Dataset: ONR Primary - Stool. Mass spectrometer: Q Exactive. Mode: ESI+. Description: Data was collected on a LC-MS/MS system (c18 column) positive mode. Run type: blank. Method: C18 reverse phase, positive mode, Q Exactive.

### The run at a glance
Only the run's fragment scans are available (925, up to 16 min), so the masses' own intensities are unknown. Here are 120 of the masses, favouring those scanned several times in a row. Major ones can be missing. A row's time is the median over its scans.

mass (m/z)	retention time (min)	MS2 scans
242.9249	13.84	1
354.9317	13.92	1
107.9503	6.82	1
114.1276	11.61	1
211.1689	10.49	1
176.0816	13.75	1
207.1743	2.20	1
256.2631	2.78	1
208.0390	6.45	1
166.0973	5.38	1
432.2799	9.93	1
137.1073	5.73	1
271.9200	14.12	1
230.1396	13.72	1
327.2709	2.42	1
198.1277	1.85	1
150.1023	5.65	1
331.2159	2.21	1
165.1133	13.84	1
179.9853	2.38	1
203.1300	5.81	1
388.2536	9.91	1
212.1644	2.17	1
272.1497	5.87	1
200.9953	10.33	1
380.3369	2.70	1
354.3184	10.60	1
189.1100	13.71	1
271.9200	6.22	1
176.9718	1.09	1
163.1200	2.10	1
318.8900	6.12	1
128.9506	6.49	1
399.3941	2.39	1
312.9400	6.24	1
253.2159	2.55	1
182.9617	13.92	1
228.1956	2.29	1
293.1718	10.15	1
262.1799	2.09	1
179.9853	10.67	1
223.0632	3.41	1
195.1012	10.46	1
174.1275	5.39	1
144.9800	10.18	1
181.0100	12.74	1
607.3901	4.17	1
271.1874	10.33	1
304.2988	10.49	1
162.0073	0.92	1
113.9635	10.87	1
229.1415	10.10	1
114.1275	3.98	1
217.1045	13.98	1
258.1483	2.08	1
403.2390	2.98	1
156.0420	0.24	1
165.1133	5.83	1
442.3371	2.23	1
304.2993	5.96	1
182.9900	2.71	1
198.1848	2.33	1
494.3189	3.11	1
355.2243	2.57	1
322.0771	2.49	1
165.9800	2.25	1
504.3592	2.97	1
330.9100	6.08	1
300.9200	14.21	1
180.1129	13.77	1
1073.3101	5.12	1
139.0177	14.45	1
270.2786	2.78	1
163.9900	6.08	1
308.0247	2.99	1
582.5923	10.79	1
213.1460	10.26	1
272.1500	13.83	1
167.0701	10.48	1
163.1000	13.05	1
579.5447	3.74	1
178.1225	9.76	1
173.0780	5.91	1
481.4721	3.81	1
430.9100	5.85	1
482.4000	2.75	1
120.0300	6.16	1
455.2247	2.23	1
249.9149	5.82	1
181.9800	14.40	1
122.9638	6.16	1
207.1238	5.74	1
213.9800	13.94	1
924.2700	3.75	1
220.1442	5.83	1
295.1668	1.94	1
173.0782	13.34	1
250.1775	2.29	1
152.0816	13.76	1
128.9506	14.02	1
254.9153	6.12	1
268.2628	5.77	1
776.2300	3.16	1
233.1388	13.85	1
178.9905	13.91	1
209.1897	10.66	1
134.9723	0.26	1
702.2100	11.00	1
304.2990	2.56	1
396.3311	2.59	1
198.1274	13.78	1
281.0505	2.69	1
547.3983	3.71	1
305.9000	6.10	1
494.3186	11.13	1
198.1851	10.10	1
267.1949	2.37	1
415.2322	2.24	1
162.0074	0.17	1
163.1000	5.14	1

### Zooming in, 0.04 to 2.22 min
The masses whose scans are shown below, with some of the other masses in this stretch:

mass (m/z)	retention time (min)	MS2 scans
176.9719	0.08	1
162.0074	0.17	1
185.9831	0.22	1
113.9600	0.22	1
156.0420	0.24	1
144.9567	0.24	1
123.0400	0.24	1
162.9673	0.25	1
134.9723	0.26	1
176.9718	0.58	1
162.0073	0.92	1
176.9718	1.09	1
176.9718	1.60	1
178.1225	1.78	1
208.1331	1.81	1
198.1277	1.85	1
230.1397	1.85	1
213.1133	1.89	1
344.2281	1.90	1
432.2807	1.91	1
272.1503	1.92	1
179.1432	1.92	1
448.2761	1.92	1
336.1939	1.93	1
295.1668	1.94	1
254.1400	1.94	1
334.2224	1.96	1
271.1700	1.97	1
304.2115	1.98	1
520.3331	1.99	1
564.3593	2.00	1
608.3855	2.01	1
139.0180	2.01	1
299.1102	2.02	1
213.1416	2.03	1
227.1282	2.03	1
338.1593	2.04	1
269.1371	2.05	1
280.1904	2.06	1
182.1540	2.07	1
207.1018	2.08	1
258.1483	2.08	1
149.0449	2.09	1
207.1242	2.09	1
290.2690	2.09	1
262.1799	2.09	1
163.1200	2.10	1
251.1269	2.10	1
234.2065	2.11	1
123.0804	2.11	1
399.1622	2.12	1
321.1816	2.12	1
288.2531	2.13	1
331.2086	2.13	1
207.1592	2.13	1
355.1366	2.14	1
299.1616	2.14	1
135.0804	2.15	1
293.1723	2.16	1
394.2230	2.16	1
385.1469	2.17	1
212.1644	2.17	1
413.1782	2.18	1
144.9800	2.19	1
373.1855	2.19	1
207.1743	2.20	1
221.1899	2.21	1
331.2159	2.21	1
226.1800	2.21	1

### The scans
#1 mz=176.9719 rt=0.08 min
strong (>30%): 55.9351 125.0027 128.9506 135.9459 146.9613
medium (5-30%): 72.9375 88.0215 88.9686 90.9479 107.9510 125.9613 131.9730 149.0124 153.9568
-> Reads as inorganic or metal-containing ion.

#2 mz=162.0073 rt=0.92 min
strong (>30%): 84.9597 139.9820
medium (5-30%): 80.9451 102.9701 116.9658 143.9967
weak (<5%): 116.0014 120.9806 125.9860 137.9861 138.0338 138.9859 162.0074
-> Reads as inorganic or metal-containing ion.

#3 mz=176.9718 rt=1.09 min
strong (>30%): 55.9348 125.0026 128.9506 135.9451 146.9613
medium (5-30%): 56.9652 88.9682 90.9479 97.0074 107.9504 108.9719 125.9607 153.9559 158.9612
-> Reads as inorganic or metal-containing ion.

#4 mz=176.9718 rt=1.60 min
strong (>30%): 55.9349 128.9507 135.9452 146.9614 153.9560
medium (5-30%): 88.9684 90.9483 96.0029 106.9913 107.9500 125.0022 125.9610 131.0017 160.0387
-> Reads as inorganic or metal-containing ion.

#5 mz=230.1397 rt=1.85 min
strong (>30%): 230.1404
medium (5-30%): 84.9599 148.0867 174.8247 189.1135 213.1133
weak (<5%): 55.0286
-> Composition C12H16N5+; not identified further.
Fragment ions: 55.0286 C2H3N2+; 148.0867 C8H10N3+ (C4H6N2 lost); 189.1135 C10H13N4+ (C2H3N lost); 213.1133 C12H13N4+ (NH3 lost); 230.1404 precursor

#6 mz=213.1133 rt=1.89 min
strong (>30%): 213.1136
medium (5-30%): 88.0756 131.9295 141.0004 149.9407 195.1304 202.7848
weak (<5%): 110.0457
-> Composition C12H13N4+; not identified further. This ion alone may not settle the call.

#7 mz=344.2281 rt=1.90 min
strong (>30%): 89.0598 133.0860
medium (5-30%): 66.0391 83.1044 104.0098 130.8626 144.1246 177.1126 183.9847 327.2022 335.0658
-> [M+NH4]+ of C14H30O8: heptaethylene glycol, OCCOCCOCCOCCOCCOCCOCCO.
Fragment ions: 89.0598 C4H9O2+ (piece *CCOCCO); 133.0860 C6H13O3+ (piece *CCOCCOCCO); 177.1126 C8H17O4+ (piece *CCOCCOCCOCCO); 327.2022 C14H31O8+ (NH3 lost)
Structure candidates for C14H30O8 [M+NH4]+, most likely first: heptaethylene glycol, OCCOCCOCCOCCOCCOCCOCCO, p=0.93; none of these, p=0.07

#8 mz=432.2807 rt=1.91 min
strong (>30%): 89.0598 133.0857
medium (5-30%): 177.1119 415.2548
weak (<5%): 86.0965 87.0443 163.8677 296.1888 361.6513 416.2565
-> [M+NH4]+ of C18H38O10: Nonaethylene glycol, OCCOCCOCCOCCOCCOCCOCCOCCOCCO, or an isomer much like it.
Fragment ions: 89.0598 C4H9O2+; 133.0857 C6H13O3+; 177.1119 C8H17O4+; 415.2548 C18H39O10+ (NH3 lost)
Structure candidates for C18H38O10 [M+NH4]+, most likely first: Nonaethylene glycol, OCCOCCOCCOCCOCCOCCOCCOCCOCCO, p=0.49; none of these, p=0.51

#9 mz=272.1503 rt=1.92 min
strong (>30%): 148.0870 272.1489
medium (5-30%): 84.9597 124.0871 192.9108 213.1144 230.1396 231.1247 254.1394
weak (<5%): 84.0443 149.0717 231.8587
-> Composition C14H18N5O+; not identified further. This ion alone may not settle the call.
Fragment ions: 84.0443 C4H6NO+; 124.0871 C6H10N3+; 148.0870 C8H10N3+; 149.0717 C8H9N2O+; 230.1396 C12H16N5+ (C2H2O lost); 231.1247 C12H15N4O+ (C2H3N lost); 254.1394 C14H16N5+ (H2O lost); 272.1489 precursor

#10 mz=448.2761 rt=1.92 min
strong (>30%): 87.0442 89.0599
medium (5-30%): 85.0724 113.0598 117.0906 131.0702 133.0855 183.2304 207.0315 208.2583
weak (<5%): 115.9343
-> Ion formula probably C18H42NO11+.
Fragment ions: 87.0442 C4H7O2+; 89.0599 C4H9O2+; 113.0598 C6H9O2+; 117.0906 C6H13O2+; 131.0702 C6H11O3+; 133.0855 C6H13O3+

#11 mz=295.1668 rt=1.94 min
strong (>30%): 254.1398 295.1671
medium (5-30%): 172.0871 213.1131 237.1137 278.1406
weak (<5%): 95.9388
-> Composition C16H19N6+; not identified further. This ion alone may not settle the call.
Fragment ions: 172.0871 C10H10N3+; 213.1131 C12H13N4+ (C4H6N2 lost); 237.1137 C14H13N4+ (C2H6N2 lost); 254.1398 C14H16N5+ (C2H3N lost); 278.1406 C16H16N5+ (NH3 lost); 295.1671 precursor

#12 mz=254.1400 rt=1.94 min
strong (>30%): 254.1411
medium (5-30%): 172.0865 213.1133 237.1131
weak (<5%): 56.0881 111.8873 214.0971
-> Composition C14H16N5+; not identified further.
Fragment ions: 172.0865 C10H10N3+ (C4H6N2 lost); 213.1133 C12H13N4+ (C2H3N lost); 237.1131 C14H13N4+ (NH3 lost); 254.1411 precursor

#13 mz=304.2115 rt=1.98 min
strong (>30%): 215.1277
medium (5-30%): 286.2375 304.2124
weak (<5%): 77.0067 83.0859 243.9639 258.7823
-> Formula candidates: C15H30NO5+ 0.49.

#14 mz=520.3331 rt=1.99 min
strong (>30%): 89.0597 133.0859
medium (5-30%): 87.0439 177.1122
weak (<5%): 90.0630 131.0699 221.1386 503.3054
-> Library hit: undecaethylene glycol; C22H46O12; [M+NH4]+; OCCOCCOCCOCCOCCOCCOCCOCCOCCOCCOCCO. Regioisomers cannot be ruled out by MS2.
Fragment ions: 87.0439 C4H7O2+; 89.0597 C4H9O2+ (piece *CCOCCO); 131.0699 C6H11O3+; 133.0859 C6H13O3+ (piece *CCOCCOCCO); 177.1122 C8H17O4+ (piece *CCOCCOCCOCCO); 221.1386 C10H21O5+ (piece *CCOCCOCCOCCOCCO); 503.3054 C22H47O12+ (NH3 lost)

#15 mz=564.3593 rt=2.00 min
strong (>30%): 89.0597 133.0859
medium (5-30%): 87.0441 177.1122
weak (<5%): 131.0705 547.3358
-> C24H50O13, seen as [M+NH4]+. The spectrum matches dodecaethylene glycol, OCCOCCOCCOCCOCCOCCOCCOCCOCCOCCOCCOCCO (MSI level 2).
Fragment ions: 87.0441 C4H7O2+; 89.0597 C4H9O2+ (piece *CCOCCO); 131.0705 C6H11O3+; 133.0859 C6H13O3+ (piece *CCOCCOCCO); 177.1122 C8H17O4+ (piece *CCOCCOCCOCCO)

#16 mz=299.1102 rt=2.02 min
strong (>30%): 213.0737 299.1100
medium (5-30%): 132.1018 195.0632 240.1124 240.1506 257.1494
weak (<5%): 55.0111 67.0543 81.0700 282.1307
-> Ion formula probably C12H20NaO7+.
Fragment ions: 67.0543 C5H7+; 81.0700 C6H9+; 195.0632 C8H12NaO4+; 213.0737 C8H14NaO5+ (C4H6O2 lost); 299.1100 precursor
Structure candidates for C12H20O7 [M+Na]+, most likely first: 3R-[3R-(3R-Hydroxybutyryloxy)-butyryloxy)buteric acid, CC(O)CC(=O)OC(C)CC(=O)OC(C)CC(=O)O, p=0.14; none of these, p=0.86

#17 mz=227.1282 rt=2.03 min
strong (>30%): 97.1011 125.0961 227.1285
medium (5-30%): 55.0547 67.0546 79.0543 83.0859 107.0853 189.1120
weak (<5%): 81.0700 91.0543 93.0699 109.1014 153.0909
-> Composition C12H19O4+; not identified further.
Fragment ions: 55.0547 C4H7+; 67.0546 C5H7+; 79.0543 C6H7+; 81.0700 C6H9+; 83.0859 C6H11+; 91.0543 C7H7+; 93.0699 C7H9+; 97.1011 C7H13+; 107.0853 C8H11+; 109.1014 C8H13+; 125.0961 C8H13O+; 153.0909 C9H13O2+ (C3H6O2 lost); 189.1120 C9H17O4+ (C3H2 lost); 227.1285 precursor

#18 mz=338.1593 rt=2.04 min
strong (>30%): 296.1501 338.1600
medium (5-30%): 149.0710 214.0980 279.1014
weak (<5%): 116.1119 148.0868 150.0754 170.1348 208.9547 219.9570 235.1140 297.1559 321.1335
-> Formula candidates: C17H24NO6+ 0.69.

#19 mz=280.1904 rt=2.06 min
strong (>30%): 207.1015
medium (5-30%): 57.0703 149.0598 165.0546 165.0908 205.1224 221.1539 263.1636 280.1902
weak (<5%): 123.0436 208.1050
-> Composition C16H26NO3+; not identified further.
Fragment ions: 57.0703 C4H9+; 149.0598 C9H9O2+; 165.0546 C9H9O3+; 165.0908 C10H13O2+; 205.1224 C13H17O2+ (C3H9NO lost); 207.1015 C12H15O3+ (C4H11N lost); 221.1539 C14H21O2+ (C2H5NO lost); 263.1636 C16H23O3+ (NH3 lost); 280.1902 precursor

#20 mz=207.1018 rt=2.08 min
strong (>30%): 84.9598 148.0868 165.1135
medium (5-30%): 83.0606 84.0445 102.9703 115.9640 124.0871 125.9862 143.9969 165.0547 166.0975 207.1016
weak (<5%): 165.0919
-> Ion formula probably C12H15O3+. This spectrum alone may not be enough to confirm it. Much of the strong signal is not assigned to this ion.

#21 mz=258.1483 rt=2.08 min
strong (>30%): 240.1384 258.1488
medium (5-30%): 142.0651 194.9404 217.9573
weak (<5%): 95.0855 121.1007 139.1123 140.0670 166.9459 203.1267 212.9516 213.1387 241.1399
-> Ion formula probably C16H20NO2+.
Fragment ions: 95.0855 C7H11+; 121.1007 C9H13+; 139.1123 C9H15O+; 142.0651 C10H8N+; 240.1384 C16H18NO+ (H2O lost); 258.1488 precursor

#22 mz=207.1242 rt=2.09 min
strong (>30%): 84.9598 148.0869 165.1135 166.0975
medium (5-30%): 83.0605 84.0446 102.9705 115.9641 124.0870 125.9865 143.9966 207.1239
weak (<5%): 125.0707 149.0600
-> Composition C10H15N4O+; not identified further.
Fragment ions: 83.0605 C4H7N2+; 84.0446 C4H6NO+; 124.0870 C6H10N3+ (C4H5NO lost); 125.0707 C6H9N2O+ (C4H6N2 lost); 148.0869 C8H10N3+ (C2H5NO lost); 165.1135 C8H13N4+ (C2H2O lost); 166.0975 C8H12N3O+ (C2H3N lost); 207.1239 precursor

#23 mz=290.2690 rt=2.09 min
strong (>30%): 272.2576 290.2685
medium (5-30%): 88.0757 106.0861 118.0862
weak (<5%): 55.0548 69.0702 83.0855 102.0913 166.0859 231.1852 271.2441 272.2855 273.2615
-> Ion C16H36NO3+, likely [M+H]+ of C16H35NO3; structure open. Likely class: Organonitrogen compounds.
Fragment ions: 55.0548 C4H7+; 69.0702 C5H9+; 83.0855 C6H11+; 88.0757 C4H10NO+; 106.0861 C4H12NO2+; 118.0862 C5H12NO2+; 272.2576 C16H34NO2+ (H2O lost); 290.2685 precursor
Structure candidates for C16H35NO3 [M+H]+, most likely first: 1-[bis(2-hydroxyethyl)amino]dodecan-2-ol, CCCCCCCCCCC(O)CN(CCO)CCO, p=0.14; none of these, p=0.86

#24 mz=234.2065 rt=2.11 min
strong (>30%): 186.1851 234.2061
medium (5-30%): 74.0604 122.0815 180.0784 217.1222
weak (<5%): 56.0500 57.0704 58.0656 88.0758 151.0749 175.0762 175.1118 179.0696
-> Ion C12H28NO3+, likely [M+H]+ of C12H27NO3; structure open.
Fragment ions: 56.0500 C3H6N+; 57.0704 C4H9+; 58.0656 C3H8N+; 74.0604 C3H8NO+; 88.0758 C4H10NO+; 122.0815 C4H12NO3+; 186.1851 C11H24NO+ (CH4O2 lost); 234.2061 precursor
Structure candidates for C12H27NO3 [M+H]+, most likely first: N,N-bis(2-hydroxyethyl)octan-1-amine oxide, CCCCCCCC[N+]([O-])(CCO)CCO, p=0.52; CCCCC(CC)C[N+]([O-])(CCO)CCO (in silico), p=0.03; none of these, p=0.45

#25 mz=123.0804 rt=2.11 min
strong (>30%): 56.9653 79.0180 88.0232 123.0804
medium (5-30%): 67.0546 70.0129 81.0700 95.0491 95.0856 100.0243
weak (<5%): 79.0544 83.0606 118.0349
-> Ion C8H11O+, likely [M+H]+ of C8H10O; structure open.
Fragment ions: 67.0546 C5H7+ (C3H4O lost); 79.0180 C5H3O+ (C3H8 lost); 81.0700 C6H9+ (C2H2O lost); 95.0491 C6H7O+ (C2H4 lost); 95.0856 C7H11+ (CO lost); 123.0804 precursor

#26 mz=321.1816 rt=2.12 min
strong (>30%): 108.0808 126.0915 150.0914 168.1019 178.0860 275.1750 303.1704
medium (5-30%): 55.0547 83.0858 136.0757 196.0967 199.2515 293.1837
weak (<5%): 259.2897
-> Ion C17H25N2O4+, likely [M+H]+ of C17H24N2O4; structure open.
Fragment ions: 55.0547 C4H7+; 83.0858 C6H11+; 108.0808 C7H10N+; 126.0915 C7H12NO+; 136.0757 C8H10NO+; 150.0914 C9H12NO+; 168.1019 C9H14NO2+; 178.0860 C10H12NO2+; 196.0967 C10H14NO3+; 275.1750 C16H23N2O2+ (CH2O2 lost); 303.1704 C17H23N2O3+ (H2O lost)

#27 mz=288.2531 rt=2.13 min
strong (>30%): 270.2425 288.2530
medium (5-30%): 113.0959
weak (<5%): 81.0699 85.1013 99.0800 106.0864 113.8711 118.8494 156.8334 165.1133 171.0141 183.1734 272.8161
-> Composition C16H34NO3+; not identified further.
Fragment ions: 81.0699 C6H9+; 85.1013 C6H13+; 99.0800 C6H11O+; 106.0864 C4H12NO2+; 113.0959 C7H13O+; 183.1734 C12H23O+; 270.2425 C16H32NO2+ (H2O lost); 288.2530 precursor

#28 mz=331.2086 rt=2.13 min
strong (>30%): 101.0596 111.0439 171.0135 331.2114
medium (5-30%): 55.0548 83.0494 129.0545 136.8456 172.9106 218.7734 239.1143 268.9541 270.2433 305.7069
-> Not annotated.

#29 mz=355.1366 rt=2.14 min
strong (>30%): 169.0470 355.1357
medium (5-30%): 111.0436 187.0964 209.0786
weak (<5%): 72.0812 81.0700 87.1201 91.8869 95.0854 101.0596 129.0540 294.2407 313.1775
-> Ion C15H24NaO8+, likely [M+Na]+ of C15H24O8; structure open.
Fragment ions: 81.0700 C6H9+; 95.0854 C7H11+; 101.0596 C5H9O2+; 111.0436 C6H7O2+; 129.0540 C6H9O3+; 169.0470 C6H10NaO4+; 187.0964 C9H15O4+; 209.0786 C9H14NaO4+; 355.1357 precursor
Structure candidates for C15H24O8 [M+Na]+, most likely first: 6-[2-(5-carboxypentanoyloxy)propoxy]-6-oxohexanoic acid, CC(COC(=O)CCCCC(=O)O)OC(=O)CCCCC(=O)O, p=0.50; 6-[3-(5-carboxypentanoyloxy)propoxy]-6-oxohexanoic acid, O=C(O)CCCCC(=O)OCCCOC(=O)CCCCC(=O)O, p=0.08; 6-[1-(5-carboxypentanoyloxy)propoxy]-6-oxohexanoic acid, CCC(OC(=O)CCCCC(=O)O)OC(=O)CCCCC(=O)O, p=0.04; none of these, p=0.38

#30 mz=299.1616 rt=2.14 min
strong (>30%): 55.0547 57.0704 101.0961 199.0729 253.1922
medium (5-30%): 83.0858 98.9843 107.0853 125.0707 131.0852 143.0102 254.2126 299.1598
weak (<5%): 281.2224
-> [M+H]+ of C12H27O6P: Bis(2-butoxyethyl) hydrogen phosphate, CCCCOCCOP(=O)(O)OCCOCCCC, or an isomer much like it.
Fragment ions: 55.0547 C4H7+; 57.0704 C4H9+; 83.0858 C6H11+; 98.9843 H4O4P+; 101.0961 C6H13O+; 107.0853 C8H11+; 131.0852 C10H11+; 143.0102 C2H8O5P+; 199.0729 C6H16O5P+; 299.1598 precursor
Structure candidates for C12H27O6P [M+H]+, most likely first: Bis(2-butoxyethyl) hydrogen phosphate, CCCCOCCOP(=O)(O)OCCOCCCC, p=0.48; none of these, p=0.52

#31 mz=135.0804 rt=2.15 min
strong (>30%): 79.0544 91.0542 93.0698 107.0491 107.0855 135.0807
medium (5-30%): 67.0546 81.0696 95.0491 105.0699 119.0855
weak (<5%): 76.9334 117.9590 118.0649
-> Composition C9H11O+; not identified further.
Fragment ions: 67.0546 C5H7+ (C4H4O lost); 79.0544 C6H7+ (C3H4O lost); 81.0696 C6H9+ (C3H2O lost); 91.0542 C7H7+ (C2H4O lost); 93.0698 C7H9+ (C2H2O lost); 95.0491 C6H7O+ (C3H4 lost); 105.0699 C8H9+ (CH2O lost); 107.0491 C7H7O+ (C2H4 lost); 107.0855 C8H11+ (CO lost); 135.0807 precursor

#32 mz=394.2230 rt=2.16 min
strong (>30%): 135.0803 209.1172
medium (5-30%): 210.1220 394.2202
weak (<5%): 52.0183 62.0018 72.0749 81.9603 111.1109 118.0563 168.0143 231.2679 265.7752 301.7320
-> Likely Bisphenol A bis(2,3-dihydroxypropyl) ether, CC(C)(c1ccc(OCC(O)CO)cc1)c1ccc(OCC(O)CO)cc1 (C21H28O6, [M+NH4]+). Likely class: Benzene and substituted derivatives.
Fragment ions: 135.0803 C9H11O+; 209.1172 C12H17O3+ (piece *C(C)(C)c1ccc(OCC(O)CO)cc1); 394.2202 precursor
Structure candidates for C21H28O6 [M+NH4]+, most likely first: Bisphenol A bis(2,3-dihydroxypropyl) ether, CC(C)(c1ccc(OCC(O)CO)cc1)c1ccc(OCC(O)CO)cc1, p=0.88; none of these, p=0.12

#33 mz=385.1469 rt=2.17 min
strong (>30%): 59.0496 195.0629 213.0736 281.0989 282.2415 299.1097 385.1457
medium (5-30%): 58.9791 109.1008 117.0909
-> Ion formula probably C16H26NaO9+.
Fragment ions: 59.0496 C3H7O+; 109.1008 C8H13+; 117.0909 C6H13O2+; 195.0629 C8H12NaO4+; 213.0736 C8H14NaO5+; 281.0989 C12H18NaO6+; 299.1097 C12H20NaO7+ (C4H6O2 lost); 385.1457 precursor

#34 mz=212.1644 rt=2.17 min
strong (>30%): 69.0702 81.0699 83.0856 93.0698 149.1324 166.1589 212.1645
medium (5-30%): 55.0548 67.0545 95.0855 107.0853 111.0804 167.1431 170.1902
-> Level 3: related to the [M+H-H2O]+ ion of Dodecanedioic acid, O=C(O)CCCCCCCCCCC(=O)O, with +HN -O (-0.9840 Da). (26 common, 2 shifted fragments) Ion formula C12H22NO2+. The formula is firmer than the structure.
Fragment ions: 55.0548 C4H7+; 67.0545 C5H7+; 69.0702 C5H9+; 81.0699 C6H9+; 83.0856 C6H11+; 93.0698 C7H9+; 95.0855 C7H11+; 107.0853 C8H11+; 111.0804 C7H11O+; 149.1324 C11H17+ (CH5NO2 lost); 166.1589 C11H20N+ (CH2O2 lost); 167.1431 C11H19O+ (CH3NO lost); 212.1645 precursor

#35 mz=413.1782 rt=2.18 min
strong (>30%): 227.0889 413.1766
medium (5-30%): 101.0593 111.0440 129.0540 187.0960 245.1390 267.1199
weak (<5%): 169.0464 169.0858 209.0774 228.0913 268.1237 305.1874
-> Ion C18H30NaO9+, likely [M+Na]+ of C18H30O9; structure open.
Fragment ions: 101.0593 C5H9O2+; 111.0440 C6H7O2+; 129.0540 C6H9O3+; 169.0464 C6H10NaO4+; 169.0858 C9H13O3+; 187.0960 C9H15O4+; 209.0774 C9H14NaO4+; 227.0889 C9H16NaO5+; 245.1390 C12H21O5+; 267.1199 C12H20NaO5+; 413.1766 precursor

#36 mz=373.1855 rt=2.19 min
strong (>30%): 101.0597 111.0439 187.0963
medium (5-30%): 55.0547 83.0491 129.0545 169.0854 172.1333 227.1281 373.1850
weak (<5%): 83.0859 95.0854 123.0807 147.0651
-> Appears at about the same time as scan 35, and together they fit one molecule, C18H30O9, as [M+Na]+ there and [M+H-H2O]+ here. The ion is then C18H29O8+.
Fragment ions: 55.0547 C4H7+; 83.0491 C5H7O+; 83.0859 C6H11+; 95.0854 C7H11+; 101.0597 C5H9O2+; 111.0439 C6H7O2+; 129.0545 C6H9O3+; 147.0651 C6H11O4+; 169.0854 C9H13O3+; 187.0963 C9H15O4+; 227.1281 C12H19O4+; 373.1850 precursor

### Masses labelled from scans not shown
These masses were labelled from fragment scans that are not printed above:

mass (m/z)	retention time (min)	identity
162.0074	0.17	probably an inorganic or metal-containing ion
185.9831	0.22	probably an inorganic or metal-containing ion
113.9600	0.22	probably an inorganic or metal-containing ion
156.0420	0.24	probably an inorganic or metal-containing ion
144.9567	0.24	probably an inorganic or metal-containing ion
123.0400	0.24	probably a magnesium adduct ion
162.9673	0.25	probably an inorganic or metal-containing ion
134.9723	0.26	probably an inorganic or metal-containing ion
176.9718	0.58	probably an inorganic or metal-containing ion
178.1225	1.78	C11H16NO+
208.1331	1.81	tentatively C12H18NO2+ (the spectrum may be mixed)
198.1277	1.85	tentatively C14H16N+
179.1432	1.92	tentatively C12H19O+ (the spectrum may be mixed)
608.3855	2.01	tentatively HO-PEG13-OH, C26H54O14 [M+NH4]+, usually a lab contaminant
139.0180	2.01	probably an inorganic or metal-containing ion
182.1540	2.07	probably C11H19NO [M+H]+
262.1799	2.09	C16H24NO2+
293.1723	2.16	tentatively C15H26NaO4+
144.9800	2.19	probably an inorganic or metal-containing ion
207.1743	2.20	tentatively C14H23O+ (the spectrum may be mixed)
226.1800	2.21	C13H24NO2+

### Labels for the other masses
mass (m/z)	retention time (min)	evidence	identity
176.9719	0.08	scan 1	probably an inorganic or metal-containing ion
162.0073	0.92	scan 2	probably an inorganic or metal-containing ion
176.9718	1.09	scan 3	probably an inorganic or metal-containing ion
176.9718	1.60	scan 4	probably an inorganic or metal-containing ion
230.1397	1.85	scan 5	C12H16N5+
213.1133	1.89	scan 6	probably C12H13N4+
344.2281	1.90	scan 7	heptaethylene glycol, C14H30O8 [M+NH4]+, usually a lab contaminant
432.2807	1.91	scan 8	Nonaethylene glycol or an isomer, C18H38O10 [M+NH4]+, usually a lab contaminant
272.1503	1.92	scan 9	probably C14H18N5O+
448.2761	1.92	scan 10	tentatively C18H42NO11+
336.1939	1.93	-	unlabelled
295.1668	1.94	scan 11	probably C16H19N6+
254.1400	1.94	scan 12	C14H16N5+
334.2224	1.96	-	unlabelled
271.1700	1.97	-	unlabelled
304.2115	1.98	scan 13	unlabelled
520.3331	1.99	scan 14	putatively undecaethylene glycol, C22H46O12 [M+NH4]+, usually a lab contaminant
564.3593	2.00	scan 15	putatively dodecaethylene glycol, C24H50O13 [M+NH4]+, usually a lab contaminant
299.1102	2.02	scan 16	tentatively C12H20NaO7+
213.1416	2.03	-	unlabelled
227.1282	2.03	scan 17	C12H19O4+
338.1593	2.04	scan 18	unlabelled
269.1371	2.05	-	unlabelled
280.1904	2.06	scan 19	C16H26NO3+
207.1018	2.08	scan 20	tentatively C12H15O3+ (the spectrum may be mixed)
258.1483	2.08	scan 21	tentatively C16H20NO2+
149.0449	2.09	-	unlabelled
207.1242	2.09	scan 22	C10H15N4O+
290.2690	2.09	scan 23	probably C16H35NO3 [M+H]+
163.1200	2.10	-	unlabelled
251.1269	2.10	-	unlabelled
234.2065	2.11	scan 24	probably C12H27NO3 [M+H]+
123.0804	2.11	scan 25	probably C8H10O [M+H]+
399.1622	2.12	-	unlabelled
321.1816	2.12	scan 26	probably C17H24N2O4 [M+H]+
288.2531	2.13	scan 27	C16H34NO3+
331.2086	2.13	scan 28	unlabelled
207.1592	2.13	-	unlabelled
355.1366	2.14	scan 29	probably C15H24O8 [M+Na]+
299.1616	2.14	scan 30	Bis(2-butoxyethyl) hydrogen phosphate or an isomer, C12H27O6P [M+H]+, usually a lab contaminant
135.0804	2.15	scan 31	C9H11O+
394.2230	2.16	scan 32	likely Bisphenol A bis(2,3-dihydroxypropyl) ether, C21H28O6 [M+NH4]+, usually a lab contaminant
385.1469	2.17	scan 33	tentatively C16H26NaO9+
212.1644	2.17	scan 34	C12H22NO2+
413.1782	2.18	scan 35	probably C18H30O9 [M+Na]+
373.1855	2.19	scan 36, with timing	probably [M+H-H2O]+ of the molecule that gives 413.1782 (C18H30O9)
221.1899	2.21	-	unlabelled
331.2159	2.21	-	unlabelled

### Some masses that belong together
- At 2.18 min, 2 masses probably come from one molecule, C18H30O9: 413.1782 [M+Na]+ and 373.1855 [M+H-H2O]+.